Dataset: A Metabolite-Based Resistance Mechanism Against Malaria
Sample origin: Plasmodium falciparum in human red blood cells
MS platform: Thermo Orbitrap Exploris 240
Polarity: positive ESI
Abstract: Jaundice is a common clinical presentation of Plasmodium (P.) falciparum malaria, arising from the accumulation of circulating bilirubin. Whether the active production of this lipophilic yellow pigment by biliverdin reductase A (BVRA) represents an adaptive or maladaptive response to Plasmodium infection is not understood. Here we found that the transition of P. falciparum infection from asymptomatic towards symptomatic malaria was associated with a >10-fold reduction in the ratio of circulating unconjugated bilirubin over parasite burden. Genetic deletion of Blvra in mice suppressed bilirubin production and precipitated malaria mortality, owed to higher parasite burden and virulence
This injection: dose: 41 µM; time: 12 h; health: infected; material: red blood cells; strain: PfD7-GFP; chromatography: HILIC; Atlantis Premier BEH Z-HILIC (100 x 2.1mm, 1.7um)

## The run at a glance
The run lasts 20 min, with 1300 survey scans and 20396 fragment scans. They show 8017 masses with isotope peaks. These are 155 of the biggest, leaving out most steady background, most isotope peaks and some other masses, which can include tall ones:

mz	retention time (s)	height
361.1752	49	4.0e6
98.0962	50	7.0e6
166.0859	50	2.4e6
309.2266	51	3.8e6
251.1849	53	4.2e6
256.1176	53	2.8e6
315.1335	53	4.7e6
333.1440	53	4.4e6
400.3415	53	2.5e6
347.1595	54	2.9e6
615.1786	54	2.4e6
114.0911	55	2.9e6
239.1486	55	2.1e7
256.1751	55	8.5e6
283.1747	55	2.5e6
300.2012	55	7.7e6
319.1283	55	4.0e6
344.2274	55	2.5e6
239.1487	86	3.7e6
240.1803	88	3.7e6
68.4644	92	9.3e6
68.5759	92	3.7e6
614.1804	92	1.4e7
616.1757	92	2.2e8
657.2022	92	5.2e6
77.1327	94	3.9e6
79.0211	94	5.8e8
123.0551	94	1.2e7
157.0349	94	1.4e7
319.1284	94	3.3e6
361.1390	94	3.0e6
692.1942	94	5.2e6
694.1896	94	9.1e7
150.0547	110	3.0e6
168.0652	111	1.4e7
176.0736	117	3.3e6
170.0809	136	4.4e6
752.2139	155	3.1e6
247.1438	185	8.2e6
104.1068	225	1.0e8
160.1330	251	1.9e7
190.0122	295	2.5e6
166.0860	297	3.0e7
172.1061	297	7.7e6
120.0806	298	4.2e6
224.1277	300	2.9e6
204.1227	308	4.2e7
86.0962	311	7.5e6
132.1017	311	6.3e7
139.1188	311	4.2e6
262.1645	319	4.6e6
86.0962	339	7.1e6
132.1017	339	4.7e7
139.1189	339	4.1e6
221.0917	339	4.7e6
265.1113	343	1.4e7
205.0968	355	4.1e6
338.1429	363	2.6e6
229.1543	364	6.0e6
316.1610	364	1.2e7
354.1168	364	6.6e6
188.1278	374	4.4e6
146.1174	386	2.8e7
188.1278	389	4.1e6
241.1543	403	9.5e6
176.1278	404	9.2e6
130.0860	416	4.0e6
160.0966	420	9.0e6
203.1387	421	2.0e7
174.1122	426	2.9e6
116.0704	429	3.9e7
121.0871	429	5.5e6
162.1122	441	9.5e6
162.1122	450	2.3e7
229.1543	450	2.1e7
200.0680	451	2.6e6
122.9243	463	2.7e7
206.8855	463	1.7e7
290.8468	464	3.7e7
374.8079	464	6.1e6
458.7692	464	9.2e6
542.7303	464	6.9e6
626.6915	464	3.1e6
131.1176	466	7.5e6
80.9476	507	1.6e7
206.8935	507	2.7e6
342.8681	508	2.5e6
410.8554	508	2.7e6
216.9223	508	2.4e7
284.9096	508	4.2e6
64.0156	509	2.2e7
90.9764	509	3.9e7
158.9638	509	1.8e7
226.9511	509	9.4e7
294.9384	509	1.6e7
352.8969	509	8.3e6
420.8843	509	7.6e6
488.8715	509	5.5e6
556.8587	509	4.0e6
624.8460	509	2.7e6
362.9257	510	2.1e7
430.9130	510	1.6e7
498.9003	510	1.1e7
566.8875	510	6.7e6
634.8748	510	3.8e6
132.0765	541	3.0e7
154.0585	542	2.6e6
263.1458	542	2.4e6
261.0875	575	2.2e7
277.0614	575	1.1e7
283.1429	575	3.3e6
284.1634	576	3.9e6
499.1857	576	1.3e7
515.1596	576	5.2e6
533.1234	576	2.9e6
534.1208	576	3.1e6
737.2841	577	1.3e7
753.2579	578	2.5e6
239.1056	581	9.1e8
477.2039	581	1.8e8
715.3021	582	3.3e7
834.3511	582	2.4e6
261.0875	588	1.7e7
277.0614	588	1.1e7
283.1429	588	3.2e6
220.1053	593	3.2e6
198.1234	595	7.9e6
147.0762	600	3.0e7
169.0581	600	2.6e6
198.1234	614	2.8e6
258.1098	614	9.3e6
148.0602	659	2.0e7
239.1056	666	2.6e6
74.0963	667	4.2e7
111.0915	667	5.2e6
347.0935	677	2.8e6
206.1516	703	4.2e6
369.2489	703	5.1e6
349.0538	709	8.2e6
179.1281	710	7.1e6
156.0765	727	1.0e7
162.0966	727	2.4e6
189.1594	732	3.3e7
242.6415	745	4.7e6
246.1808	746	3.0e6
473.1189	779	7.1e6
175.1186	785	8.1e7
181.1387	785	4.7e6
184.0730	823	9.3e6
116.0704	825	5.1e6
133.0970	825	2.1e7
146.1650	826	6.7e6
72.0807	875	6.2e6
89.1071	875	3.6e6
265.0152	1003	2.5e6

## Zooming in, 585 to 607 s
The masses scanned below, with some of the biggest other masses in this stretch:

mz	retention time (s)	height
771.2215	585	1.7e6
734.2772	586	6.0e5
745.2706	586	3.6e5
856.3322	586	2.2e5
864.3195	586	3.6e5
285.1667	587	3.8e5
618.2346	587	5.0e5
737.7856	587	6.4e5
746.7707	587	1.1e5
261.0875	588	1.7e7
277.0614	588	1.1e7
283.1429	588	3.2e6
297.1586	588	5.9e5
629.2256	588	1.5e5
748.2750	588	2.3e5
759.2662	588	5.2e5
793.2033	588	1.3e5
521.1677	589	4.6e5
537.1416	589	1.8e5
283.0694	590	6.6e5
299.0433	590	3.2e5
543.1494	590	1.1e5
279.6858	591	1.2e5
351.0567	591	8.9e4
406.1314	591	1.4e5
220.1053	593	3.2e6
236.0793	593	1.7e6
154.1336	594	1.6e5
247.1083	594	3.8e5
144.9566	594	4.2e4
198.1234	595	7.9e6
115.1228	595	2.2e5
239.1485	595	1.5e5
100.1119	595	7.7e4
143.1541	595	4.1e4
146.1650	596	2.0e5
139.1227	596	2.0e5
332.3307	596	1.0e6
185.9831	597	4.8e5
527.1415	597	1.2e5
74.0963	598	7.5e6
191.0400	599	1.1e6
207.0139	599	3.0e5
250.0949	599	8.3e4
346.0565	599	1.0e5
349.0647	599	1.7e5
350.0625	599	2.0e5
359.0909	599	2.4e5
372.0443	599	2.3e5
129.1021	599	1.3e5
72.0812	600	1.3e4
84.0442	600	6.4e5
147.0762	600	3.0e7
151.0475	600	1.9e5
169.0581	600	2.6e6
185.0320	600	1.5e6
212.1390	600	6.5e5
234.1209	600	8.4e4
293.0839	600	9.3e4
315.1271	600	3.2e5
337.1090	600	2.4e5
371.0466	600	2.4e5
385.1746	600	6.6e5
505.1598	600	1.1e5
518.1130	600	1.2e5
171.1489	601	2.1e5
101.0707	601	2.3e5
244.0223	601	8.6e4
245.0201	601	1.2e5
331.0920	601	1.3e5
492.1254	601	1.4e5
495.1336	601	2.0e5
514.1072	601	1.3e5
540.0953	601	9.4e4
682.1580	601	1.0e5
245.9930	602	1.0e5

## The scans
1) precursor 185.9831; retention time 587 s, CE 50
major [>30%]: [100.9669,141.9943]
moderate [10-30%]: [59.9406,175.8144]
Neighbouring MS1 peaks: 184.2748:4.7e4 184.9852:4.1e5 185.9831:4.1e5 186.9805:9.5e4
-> Reads as inorganic or metal-containing ion. Estimated probability 0.80.

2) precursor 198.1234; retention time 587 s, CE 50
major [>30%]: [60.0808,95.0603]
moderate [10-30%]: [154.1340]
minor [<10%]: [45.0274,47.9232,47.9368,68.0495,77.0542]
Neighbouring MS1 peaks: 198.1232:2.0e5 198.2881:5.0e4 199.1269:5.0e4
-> Likely Hercynine, C[N+](C)(C)C(Cc1cnc[nH]1)C(=O)[O-] (C9H15N3O2, [M+H]+). Estimated probability 0.70. Class: Carboxylic acids and derivatives.
Candidates for C9H15N3O2 [M+H]+, with the chance of each:
  Hercynine, C[N+](C)(C)C(Cc1cnc[nH]1)C(=O)[O-]: 70%
  none of these: 30%
Annotated peaks:
  154.1340 C8H16N3+ (loss of CO2)
  95.0603 C5H7N2+
  68.0495 C4H6N+
  60.0808 C3H10N+ protonated trimethylamine

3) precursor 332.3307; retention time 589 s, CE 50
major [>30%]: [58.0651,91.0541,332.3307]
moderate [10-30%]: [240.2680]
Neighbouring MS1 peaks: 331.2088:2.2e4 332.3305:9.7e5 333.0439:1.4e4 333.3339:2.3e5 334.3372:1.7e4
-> [M]+ of C23H42N: Benzyl-dimethyl-tetradecylammonium, CCCCCCCCCCCCCC[N+](C)(C)Cc1ccccc1, or an isomer much like it. Estimated probability 0.96. Class: Benzene and substituted derivatives.
Annotated peaks:
  332.3307 C23H42N+ precursor
  240.2680 C16H34N+ (loss of C7H8)
  91.0541 C7H7+
  58.0651 C3H8N+

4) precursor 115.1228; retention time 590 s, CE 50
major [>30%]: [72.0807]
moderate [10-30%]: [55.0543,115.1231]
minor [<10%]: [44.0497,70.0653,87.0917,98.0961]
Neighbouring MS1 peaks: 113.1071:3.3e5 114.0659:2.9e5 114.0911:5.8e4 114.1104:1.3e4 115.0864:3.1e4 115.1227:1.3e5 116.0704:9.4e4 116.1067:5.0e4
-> Likely formula C6H14N2 ([M+H]+, ion C6H15N2+). Estimated probability 0.74.
Candidates for C6H14N2 [M+H]+, with the chance of each:
  2,4,5-trimethylimidazolidine, CC1NC(C)C(C)N1: 5%
  2-methyl-1,3-diazepane, CC1NCCCCN1: 4%
  N'-ethenylbutane-1,4-diamine, C=CNCCCCN: 4%
  2-(aziridin-1-yl)-2-methylpropan-1-amine, CC(C)(CN)N1CC1: 3%
  none of these: 84%
Annotated peaks:
  115.1231 C6H15N2+ precursor
  98.0961 C6H12N+ (loss of NH3)
  87.0917 C4H11N2+ (loss of C2H4)
  72.0807 C4H10N+ (loss of C2H5N)
  70.0653 C4H8N+ (loss of C2H7N)
  55.0543 C4H7+ (loss of C2H8N2)
  44.0497 C2H6N+ (loss of C4H9N)

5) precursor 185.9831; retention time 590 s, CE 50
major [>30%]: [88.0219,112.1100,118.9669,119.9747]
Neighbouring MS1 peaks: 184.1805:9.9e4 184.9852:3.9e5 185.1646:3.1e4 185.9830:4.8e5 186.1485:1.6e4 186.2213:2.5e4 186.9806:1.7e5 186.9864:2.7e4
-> Reads as inorganic or metal-containing ion. A better scan would help confirm this. Estimated probability 0.78.

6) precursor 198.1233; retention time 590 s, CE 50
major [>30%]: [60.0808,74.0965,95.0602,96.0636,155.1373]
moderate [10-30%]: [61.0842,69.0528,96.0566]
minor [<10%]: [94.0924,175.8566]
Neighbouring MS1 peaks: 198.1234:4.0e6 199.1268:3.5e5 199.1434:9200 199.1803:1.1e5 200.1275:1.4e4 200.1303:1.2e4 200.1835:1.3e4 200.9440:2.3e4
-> Ion formula probably C9H16N3O2+. Estimated probability 0.72.
Candidates for C9H15N3O2 [M+H]+, with the chance of each:
  Hercynine, C[N+](C)(C)C(Cc1cnc[nH]1)C(=O)[O-]: 43%
  none of these: 57%
Annotated peaks:
  95.0602 C5H7N2+
  74.0965 C4H12N+
  60.0808 C3H10N+

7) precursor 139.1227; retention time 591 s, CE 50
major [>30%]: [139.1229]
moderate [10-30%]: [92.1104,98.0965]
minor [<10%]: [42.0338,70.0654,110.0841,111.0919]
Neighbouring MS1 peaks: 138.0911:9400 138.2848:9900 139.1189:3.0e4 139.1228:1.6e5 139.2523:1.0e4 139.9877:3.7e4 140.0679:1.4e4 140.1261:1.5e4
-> Composition C8H15N2+; not identified further. Estimated probability 1.00.
Annotated peaks:
  139.1229 C8H15N2+ precursor
  111.0919 C6H11N2+ (loss of C2H4)
  98.0965 C6H12N+ (loss of C2H3N)
  70.0654 C4H8N+ (loss of C4H7N)
  42.0338 C2H4N+ (loss of C6H11N)

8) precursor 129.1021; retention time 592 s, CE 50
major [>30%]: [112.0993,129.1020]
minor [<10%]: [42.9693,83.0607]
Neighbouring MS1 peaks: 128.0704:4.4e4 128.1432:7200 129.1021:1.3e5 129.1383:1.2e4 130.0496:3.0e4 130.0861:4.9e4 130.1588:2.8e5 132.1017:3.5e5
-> Likely formula C6H12N2O ([M+H]+, ion C6H13N2O+). Estimated probability 0.79.
Candidates for C6H12N2O [M+H]+, with the chance of each:
  N-(3,4,5,6-tetrahydro-2H-azepin-7-yl)hydroxylamine, ONC1=NCCCCC1: 8%
  1-ethyl-3-hydroxy-2-methyl-2H-imidazole, CCN1C=CN(O)C1C: 4%
  none of these: 88%
Annotated peaks:
  129.1020 C6H13N2O+ precursor
  83.0607 C4H7N2+ (loss of C2H6O)

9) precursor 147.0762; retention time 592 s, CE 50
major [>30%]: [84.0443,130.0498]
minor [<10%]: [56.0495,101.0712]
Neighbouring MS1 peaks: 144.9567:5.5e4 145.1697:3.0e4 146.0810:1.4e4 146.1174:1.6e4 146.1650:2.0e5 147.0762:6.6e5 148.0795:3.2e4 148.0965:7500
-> Putatively Glutamine (C5H10N2O3, [M+H]+): N=C(O)CCC(N)C(=O)O. (Organic acids and derivatives > Carboxylic acids and derivatives).
Annotated peaks:
  130.0498 C5H8NO3+ (loss of NH3)
  101.0712 C4H9N2O+ (loss of CH2O2)
  84.0443 C4H6NO+ (loss of CH5NO2)
  56.0495 C3H6N+ (loss of C2H5NO3)

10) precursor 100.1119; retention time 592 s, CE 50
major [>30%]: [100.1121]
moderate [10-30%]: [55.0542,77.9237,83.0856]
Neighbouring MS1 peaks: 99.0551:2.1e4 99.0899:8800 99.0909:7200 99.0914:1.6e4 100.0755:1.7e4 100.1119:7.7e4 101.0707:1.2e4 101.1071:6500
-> Composition C6H14N+; not identified further. Estimated probability 1.00.
Annotated peaks:
  100.1121 C6H14N+ precursor
  83.0856 C6H11+ (loss of NH3)
  55.0542 C4H7+ (loss of C2H7N)

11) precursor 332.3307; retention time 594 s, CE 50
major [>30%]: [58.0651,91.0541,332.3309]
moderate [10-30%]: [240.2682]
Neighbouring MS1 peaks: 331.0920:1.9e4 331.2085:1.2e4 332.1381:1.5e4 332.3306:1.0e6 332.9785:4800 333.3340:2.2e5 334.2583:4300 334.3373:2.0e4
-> [M]+ of C23H42N: Benzyl-dimethyl-tetradecylammonium, CCCCCCCCCCCCCC[N+](C)(C)Cc1ccccc1, or an isomer much like it. Estimated probability 0.97. Class: Benzene and substituted derivatives.
Annotated peaks:
  332.3309 C23H42N+ precursor
  240.2682 C16H34N+ (loss of C7H8)
  91.0541 C7H7+
  58.0651 C3H8N+

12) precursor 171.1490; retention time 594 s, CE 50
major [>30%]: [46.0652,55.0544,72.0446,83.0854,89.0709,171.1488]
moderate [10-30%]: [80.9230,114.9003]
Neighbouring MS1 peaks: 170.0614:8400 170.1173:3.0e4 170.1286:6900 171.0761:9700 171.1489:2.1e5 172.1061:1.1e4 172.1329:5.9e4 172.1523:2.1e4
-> Best structure, with high confidence: 3-Cyclohexyl-1,1-dimethylurea, CN(C)C(=O)NC1CCCCC1 (C9H18N2O, [M+H]+). Estimated probability 0.91. Class: Organic carbonic acids and derivatives.
Candidates for C9H18N2O [M+H]+, with the chance of each:
  3-Cyclohexyl-1,1-dimethylurea, CN(C)C(=O)NC1CCCCC1: 91%
  none of these: 9%
Annotated peaks:
  171.1488 C9H19N2O+ precursor
  89.0709 C3H9N2O+ (loss of C6H10)
  83.0854 C6H11+ from *C1CCCCC1
  72.0446 C3H6NO+ (loss of C6H13N)
  55.0544 C4H7+
  46.0652 C2H8N+

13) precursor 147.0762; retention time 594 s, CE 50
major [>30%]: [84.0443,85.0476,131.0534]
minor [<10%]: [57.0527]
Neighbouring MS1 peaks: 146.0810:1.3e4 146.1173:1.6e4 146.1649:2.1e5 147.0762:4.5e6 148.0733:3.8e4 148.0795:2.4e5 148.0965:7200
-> Composition C5H11N2O3+; not identified further. Much of the strong signal is not assigned to this ion.

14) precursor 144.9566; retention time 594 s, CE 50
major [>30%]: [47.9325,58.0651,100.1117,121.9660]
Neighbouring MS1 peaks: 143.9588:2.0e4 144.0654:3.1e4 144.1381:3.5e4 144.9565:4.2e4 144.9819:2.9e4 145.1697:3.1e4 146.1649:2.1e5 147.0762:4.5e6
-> Reads as inorganic or metal-containing ion. A better scan would help confirm this. Estimated probability 0.78. The spectrum may be mixed.

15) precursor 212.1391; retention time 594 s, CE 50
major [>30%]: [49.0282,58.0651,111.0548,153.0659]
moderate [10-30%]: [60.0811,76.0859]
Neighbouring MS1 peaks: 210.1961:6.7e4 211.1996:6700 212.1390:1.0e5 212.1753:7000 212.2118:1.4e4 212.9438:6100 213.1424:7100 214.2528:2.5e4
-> Composition C10H18N3O2+; not identified further. Estimated probability 1.00.
Annotated peaks:
  153.0659 C7H9N2O2+ (loss of C3H9N)
  111.0548 C5H7N2O+
  60.0811 C3H10N+
  58.0651 C3H8N+
  49.0282 CH5O2+

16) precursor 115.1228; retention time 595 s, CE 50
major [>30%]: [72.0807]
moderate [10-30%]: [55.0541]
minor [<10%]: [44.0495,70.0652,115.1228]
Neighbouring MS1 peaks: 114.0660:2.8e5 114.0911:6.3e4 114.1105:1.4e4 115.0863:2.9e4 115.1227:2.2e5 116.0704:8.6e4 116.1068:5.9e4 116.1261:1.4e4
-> Likely formula C6H14N2 ([M+H]+, ion C6H15N2+). Estimated probability 0.74.
Candidates for C6H14N2 [M+H]+, with the chance of each:
  2,4,5-trimethylimidazolidine, CC1NC(C)C(C)N1: 5%
  2-methyl-1,3-diazepane, CC1NCCCCN1: 4%
  N'-ethenylbutane-1,4-diamine, C=CNCCCCN: 4%
  2-(aziridin-1-yl)-2-methylpropan-1-amine, CC(C)(CN)N1CC1: 3%
  none of these: 84%
Annotated peaks:
  115.1228 C6H15N2+ precursor
  72.0807 C4H10N+ (loss of C2H5N)
  70.0652 C4H8N+ (loss of C2H7N)
  55.0541 C4H7+ (loss of C2H8N2)
  44.0495 C2H6N+ (loss of C4H9N)

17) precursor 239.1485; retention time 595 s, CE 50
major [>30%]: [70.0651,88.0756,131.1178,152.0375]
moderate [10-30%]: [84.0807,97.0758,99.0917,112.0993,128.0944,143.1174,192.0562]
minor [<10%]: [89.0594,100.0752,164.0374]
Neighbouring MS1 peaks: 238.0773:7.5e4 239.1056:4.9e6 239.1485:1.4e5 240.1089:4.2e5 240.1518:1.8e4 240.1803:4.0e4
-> No annotation. The spectrum may be mixed.

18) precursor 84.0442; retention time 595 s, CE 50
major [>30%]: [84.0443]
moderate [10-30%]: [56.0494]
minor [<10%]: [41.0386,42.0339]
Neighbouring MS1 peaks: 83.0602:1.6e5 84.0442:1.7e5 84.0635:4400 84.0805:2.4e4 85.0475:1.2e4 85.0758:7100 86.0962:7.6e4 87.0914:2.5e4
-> Appears at about the same time as scan 9, whose fragments include this mass, so it may be a piece broken off in the ion source. Without that clue: Composition C4H6NO+; not identified further. Possibly formed in the source. Estimated probability 1.00.
Annotated peaks:
  84.0443 C4H6NO+ precursor
  56.0494 C3H6N+ (loss of CO)
  42.0339 C2H4N+ (loss of C2H2O)
  41.0386 C3H5+ (loss of HNCO)

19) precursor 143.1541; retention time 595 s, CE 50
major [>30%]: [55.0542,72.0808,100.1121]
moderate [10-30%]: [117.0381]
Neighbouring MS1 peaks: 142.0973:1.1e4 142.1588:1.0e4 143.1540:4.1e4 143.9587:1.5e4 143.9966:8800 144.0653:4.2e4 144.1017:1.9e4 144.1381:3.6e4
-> Composition C8H19N2+; not identified further. Estimated probability 1.00.
Annotated peaks:
  100.1121 C6H14N+ (loss of C2H5N)
  72.0808 C4H10N+ (loss of C4H9N)
  55.0542 C4H7+ (loss of C4H12N2)

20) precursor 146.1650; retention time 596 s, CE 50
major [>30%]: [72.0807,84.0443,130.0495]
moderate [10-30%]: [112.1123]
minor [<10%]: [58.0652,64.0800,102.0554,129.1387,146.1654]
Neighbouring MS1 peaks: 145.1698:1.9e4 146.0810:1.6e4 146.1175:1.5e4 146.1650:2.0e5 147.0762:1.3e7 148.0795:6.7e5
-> Best structure, with high confidence: spermidine, NCCCCNCCCN (C7H19N3, [M+H]+). Much of the strong signal is not assigned to this ion.

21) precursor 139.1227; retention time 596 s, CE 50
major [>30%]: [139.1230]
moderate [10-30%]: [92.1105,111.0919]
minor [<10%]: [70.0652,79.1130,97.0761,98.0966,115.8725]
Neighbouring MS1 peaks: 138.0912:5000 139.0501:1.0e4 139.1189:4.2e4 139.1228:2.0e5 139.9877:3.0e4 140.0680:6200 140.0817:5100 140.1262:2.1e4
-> Composition C8H15N2+; not identified further. Estimated probability 1.00.
Annotated peaks:
  139.1230 C8H15N2+ precursor
  111.0919 C6H11N2+ (loss of C2H4)
  98.0966 C6H12N+ (loss of C2H3N)
  97.0761 C5H9N2+ (loss of C3H6)
  70.0652 C4H8N+ (loss of C4H7N)

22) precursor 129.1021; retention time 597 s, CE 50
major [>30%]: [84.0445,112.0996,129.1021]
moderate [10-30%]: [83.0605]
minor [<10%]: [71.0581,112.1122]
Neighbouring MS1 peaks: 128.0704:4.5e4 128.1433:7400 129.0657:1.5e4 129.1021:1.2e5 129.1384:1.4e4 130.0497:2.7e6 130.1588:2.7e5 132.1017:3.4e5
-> Composition C6H13N2O+; not identified further. Estimated probability 0.98.
Annotated peaks:
  129.1021 C6H13N2O+ precursor
  84.0445 C4H6NO+ (loss of C2H7N)
  83.0605 C4H7N2+ (loss of C2H6O)

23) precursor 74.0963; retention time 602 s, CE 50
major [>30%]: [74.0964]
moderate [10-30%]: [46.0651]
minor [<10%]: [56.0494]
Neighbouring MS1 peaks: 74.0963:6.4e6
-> Composition C4H12N+; not identified further. Estimated probability 1.00. Class: Organonitrogen compounds. Possibly formed in the source.
Annotated peaks:
  74.0964 C4H12N+ precursor
  46.0651 C2H8N+ (loss of C2H4)

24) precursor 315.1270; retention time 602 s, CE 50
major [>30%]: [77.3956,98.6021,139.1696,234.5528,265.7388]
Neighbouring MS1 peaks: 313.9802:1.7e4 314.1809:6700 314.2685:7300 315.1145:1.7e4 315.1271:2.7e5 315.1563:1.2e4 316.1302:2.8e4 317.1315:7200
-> Composition C10H20N4NaO6+; not identified further. This ion alone may not settle the call. Much of the strong signal is not assigned to this ion.

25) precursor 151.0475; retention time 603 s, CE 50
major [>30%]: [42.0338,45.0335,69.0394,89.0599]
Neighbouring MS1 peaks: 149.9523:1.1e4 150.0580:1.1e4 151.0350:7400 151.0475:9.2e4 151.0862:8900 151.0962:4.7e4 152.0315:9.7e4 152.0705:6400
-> Composition C5H8N2NaO2+; not identified further. This ion alone may not settle the call. Estimated probability 0.91.
Annotated peaks:
  45.0335 C2H5O+
  42.0338 C2H4N+

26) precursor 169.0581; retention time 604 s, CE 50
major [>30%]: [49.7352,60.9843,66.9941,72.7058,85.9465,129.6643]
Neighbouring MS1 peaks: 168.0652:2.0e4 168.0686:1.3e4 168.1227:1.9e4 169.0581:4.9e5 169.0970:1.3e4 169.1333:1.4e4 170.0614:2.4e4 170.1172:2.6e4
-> This mass peaks at the same time as that of scan 9, and together they fit one molecule, C5H10N2O3, as [M+H]+ there and [M+Na]+ here. That would make the ion C5H10N2NaO3+.

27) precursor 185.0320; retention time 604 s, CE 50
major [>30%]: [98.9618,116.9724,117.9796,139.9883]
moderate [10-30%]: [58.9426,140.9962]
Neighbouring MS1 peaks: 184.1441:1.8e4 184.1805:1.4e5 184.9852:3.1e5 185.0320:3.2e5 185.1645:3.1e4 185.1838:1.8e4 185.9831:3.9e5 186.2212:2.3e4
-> This mass peaks at the same time as that of scan 9, and together they fit one molecule, C5H10N2O3, as [M+H]+ there and [M+K]+ here. The ion is then C5H10KN2O3+.

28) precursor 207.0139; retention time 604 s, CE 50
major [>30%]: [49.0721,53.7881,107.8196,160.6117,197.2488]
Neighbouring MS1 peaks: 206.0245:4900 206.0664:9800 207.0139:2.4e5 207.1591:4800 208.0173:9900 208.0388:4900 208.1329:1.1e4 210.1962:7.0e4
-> Ion formula probably C5H9KN2NaO3+. This ion alone may not settle the call. Much of the strong signal is not assigned to this ion.

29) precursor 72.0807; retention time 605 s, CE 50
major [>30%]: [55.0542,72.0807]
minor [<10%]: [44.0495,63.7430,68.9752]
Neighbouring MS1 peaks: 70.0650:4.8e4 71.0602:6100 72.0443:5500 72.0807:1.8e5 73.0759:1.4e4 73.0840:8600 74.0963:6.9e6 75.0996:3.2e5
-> Likely formula C4H9N ([M+H]+, ion C4H10N+). Estimated probability 0.83.
Candidates for C4H9N [M+H]+, with the chance of each:
  Pyrrolidine, C1CCNC1: 18%
  none of these: 82%
Annotated peaks:
  72.0807 C4H10N+ precursor
  55.0542 C4H7+ (loss of NH3)
  44.0495 C2H6N+ (loss of C2H4)

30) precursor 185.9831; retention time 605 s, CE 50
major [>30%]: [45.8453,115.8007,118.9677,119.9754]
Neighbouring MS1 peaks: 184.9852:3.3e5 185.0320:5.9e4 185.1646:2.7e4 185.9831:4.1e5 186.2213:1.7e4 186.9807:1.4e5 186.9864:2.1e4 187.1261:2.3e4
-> Reads as inorganic or metal-containing ion. A better scan would help confirm this. Estimated probability 0.78.

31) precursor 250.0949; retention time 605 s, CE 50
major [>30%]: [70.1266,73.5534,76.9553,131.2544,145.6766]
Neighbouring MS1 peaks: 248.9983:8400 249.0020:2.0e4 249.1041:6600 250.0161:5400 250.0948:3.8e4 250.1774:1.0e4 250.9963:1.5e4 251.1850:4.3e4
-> Comes out with scan 15, and together they fit one molecule, C10H17N3O2, as [M+H]+ there and [M+K]+ here. So this ion is probably C10H17KN3O2+.

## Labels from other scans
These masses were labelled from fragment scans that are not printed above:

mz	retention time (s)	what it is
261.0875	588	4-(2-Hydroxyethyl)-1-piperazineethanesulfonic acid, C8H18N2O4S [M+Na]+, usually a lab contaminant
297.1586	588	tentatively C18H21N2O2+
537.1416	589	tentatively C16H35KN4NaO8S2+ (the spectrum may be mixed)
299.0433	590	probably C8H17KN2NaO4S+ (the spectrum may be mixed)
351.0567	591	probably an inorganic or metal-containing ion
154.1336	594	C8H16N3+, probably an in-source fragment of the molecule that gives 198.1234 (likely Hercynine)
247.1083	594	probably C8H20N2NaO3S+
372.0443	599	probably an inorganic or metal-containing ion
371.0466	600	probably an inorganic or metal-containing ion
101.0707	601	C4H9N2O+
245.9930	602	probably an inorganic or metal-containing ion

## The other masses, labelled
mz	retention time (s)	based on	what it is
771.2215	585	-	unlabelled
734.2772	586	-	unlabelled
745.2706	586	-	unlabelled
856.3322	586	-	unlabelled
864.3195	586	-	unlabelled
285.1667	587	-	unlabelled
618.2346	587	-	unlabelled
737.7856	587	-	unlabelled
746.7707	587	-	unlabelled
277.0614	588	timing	probably [M+K]+ of the molecule that gives 261.0875 (C8H18N2O4S), usually a lab contaminant
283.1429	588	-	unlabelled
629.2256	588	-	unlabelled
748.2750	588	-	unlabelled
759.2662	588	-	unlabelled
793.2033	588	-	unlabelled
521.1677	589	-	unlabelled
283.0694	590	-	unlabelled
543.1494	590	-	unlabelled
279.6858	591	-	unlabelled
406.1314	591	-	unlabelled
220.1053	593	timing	probably [M+Na]+ of the molecule that gives 198.1234 (likely Hercynine)
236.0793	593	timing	probably [M+K]+ of the molecule that gives 198.1234 (likely Hercynine)
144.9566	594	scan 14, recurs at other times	probably an inorganic or metal-containing ion (perhaps background, or a peak's tail)
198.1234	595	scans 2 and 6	likely Hercynine, C9H15N3O2 [M+H]+
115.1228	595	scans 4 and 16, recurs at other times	probably C6H14N2 [M+H]+ (perhaps background, or a peak's tail)
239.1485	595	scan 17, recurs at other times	unlabelled (perhaps background, or a peak's tail)
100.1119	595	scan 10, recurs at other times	C6H14N+ (perhaps background, or a peak's tail)
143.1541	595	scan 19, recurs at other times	C8H19N2+ (perhaps background, or a peak's tail)
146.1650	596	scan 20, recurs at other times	likely spermidine, C7H19N3 [M+H]+ (the spectrum may be mixed) (perhaps background, or a peak's tail)
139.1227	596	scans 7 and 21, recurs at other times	C8H15N2+ (perhaps background, or a peak's tail)
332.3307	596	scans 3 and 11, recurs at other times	Benzyl-dimethyl-tetradecylammonium or an isomer, C23H42N [M]+, usually a lab contaminant (perhaps background, or a peak's tail)
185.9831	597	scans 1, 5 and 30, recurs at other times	probably an inorganic or metal-containing ion (perhaps background, or a peak's tail)
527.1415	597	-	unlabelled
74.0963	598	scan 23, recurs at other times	C4H12N+ (perhaps background, or a peak's tail)
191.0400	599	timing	probably [M+2Na-H]+ of the molecule that gives 147.0762 (putatively Glutamine)
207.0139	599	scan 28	tentatively C5H9KN2NaO3+ (the spectrum may be mixed)
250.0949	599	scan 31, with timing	probably [M+K]+ of the molecule that gives 212.1390 (C10H17N3O2)
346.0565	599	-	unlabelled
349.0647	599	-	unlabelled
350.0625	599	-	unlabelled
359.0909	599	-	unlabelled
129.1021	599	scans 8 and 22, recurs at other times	probably C6H12N2O [M+H]+ (perhaps background, or a peak's tail)
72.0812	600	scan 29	probably C4H9N [M+H]+
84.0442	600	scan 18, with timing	C4H6NO+, probably an in-source fragment of the molecule that gives 147.0762 (putatively Glutamine)
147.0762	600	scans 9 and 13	putatively Glutamine, C5H10N2O3 [M+H]+
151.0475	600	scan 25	probably C5H8N2NaO2+
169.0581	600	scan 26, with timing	probably [M+Na]+ of the molecule that gives 147.0762 (putatively Glutamine)
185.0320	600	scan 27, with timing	probably [M+K]+ of the molecule that gives 147.0762 (putatively Glutamine)
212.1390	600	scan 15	C10H18N3O2+, which with 234.1209 and 250.0949 fits [M+H]+ of C10H17N3O2
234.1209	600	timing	probably [M+Na]+ of the molecule that gives 212.1390 (C10H17N3O2)
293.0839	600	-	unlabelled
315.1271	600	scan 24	probably C10H20N4NaO6+ (the spectrum may be mixed)
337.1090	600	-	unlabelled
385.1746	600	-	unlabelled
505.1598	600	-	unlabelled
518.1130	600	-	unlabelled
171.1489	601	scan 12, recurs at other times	3-Cyclohexyl-1,1-dimethylurea, C9H18N2O [M+H]+ (perhaps background, or a peak's tail)
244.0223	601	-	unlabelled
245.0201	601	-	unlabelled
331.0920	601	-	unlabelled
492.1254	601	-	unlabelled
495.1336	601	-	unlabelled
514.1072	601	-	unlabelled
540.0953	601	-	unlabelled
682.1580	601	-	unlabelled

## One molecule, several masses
- At 588 s, 2 masses probably come from one molecule, 4-(2-Hydroxyethyl)-1-piperazineethanesulfonic acid (C8H18N2O4S), usually a lab contaminant: 261.0875 [M+Na]+ and 277.0614 [M+K]+.
- At 595 s, 4 masses probably come from one molecule, likely Hercynine (C9H15N3O2): 198.1234 [M+H]+, 220.1053 [M+Na]+, 236.0793 [M+K]+ and 154.1336 fragment.
- At 600 s, 5 masses probably come from one molecule, putatively Glutamine (C5H10N2O3): 147.0762 [M+H]+, 169.0581 [M+Na]+, 185.0320 [M+K]+, 191.0400 [M+2Na-H]+ and 84.0442 fragment.
- At 600 s, 3 masses probably come from one molecule, C10H17N3O2: 212.1390 [M+H]+, 234.1209 [M+Na]+ and 250.0949 [M+K]+.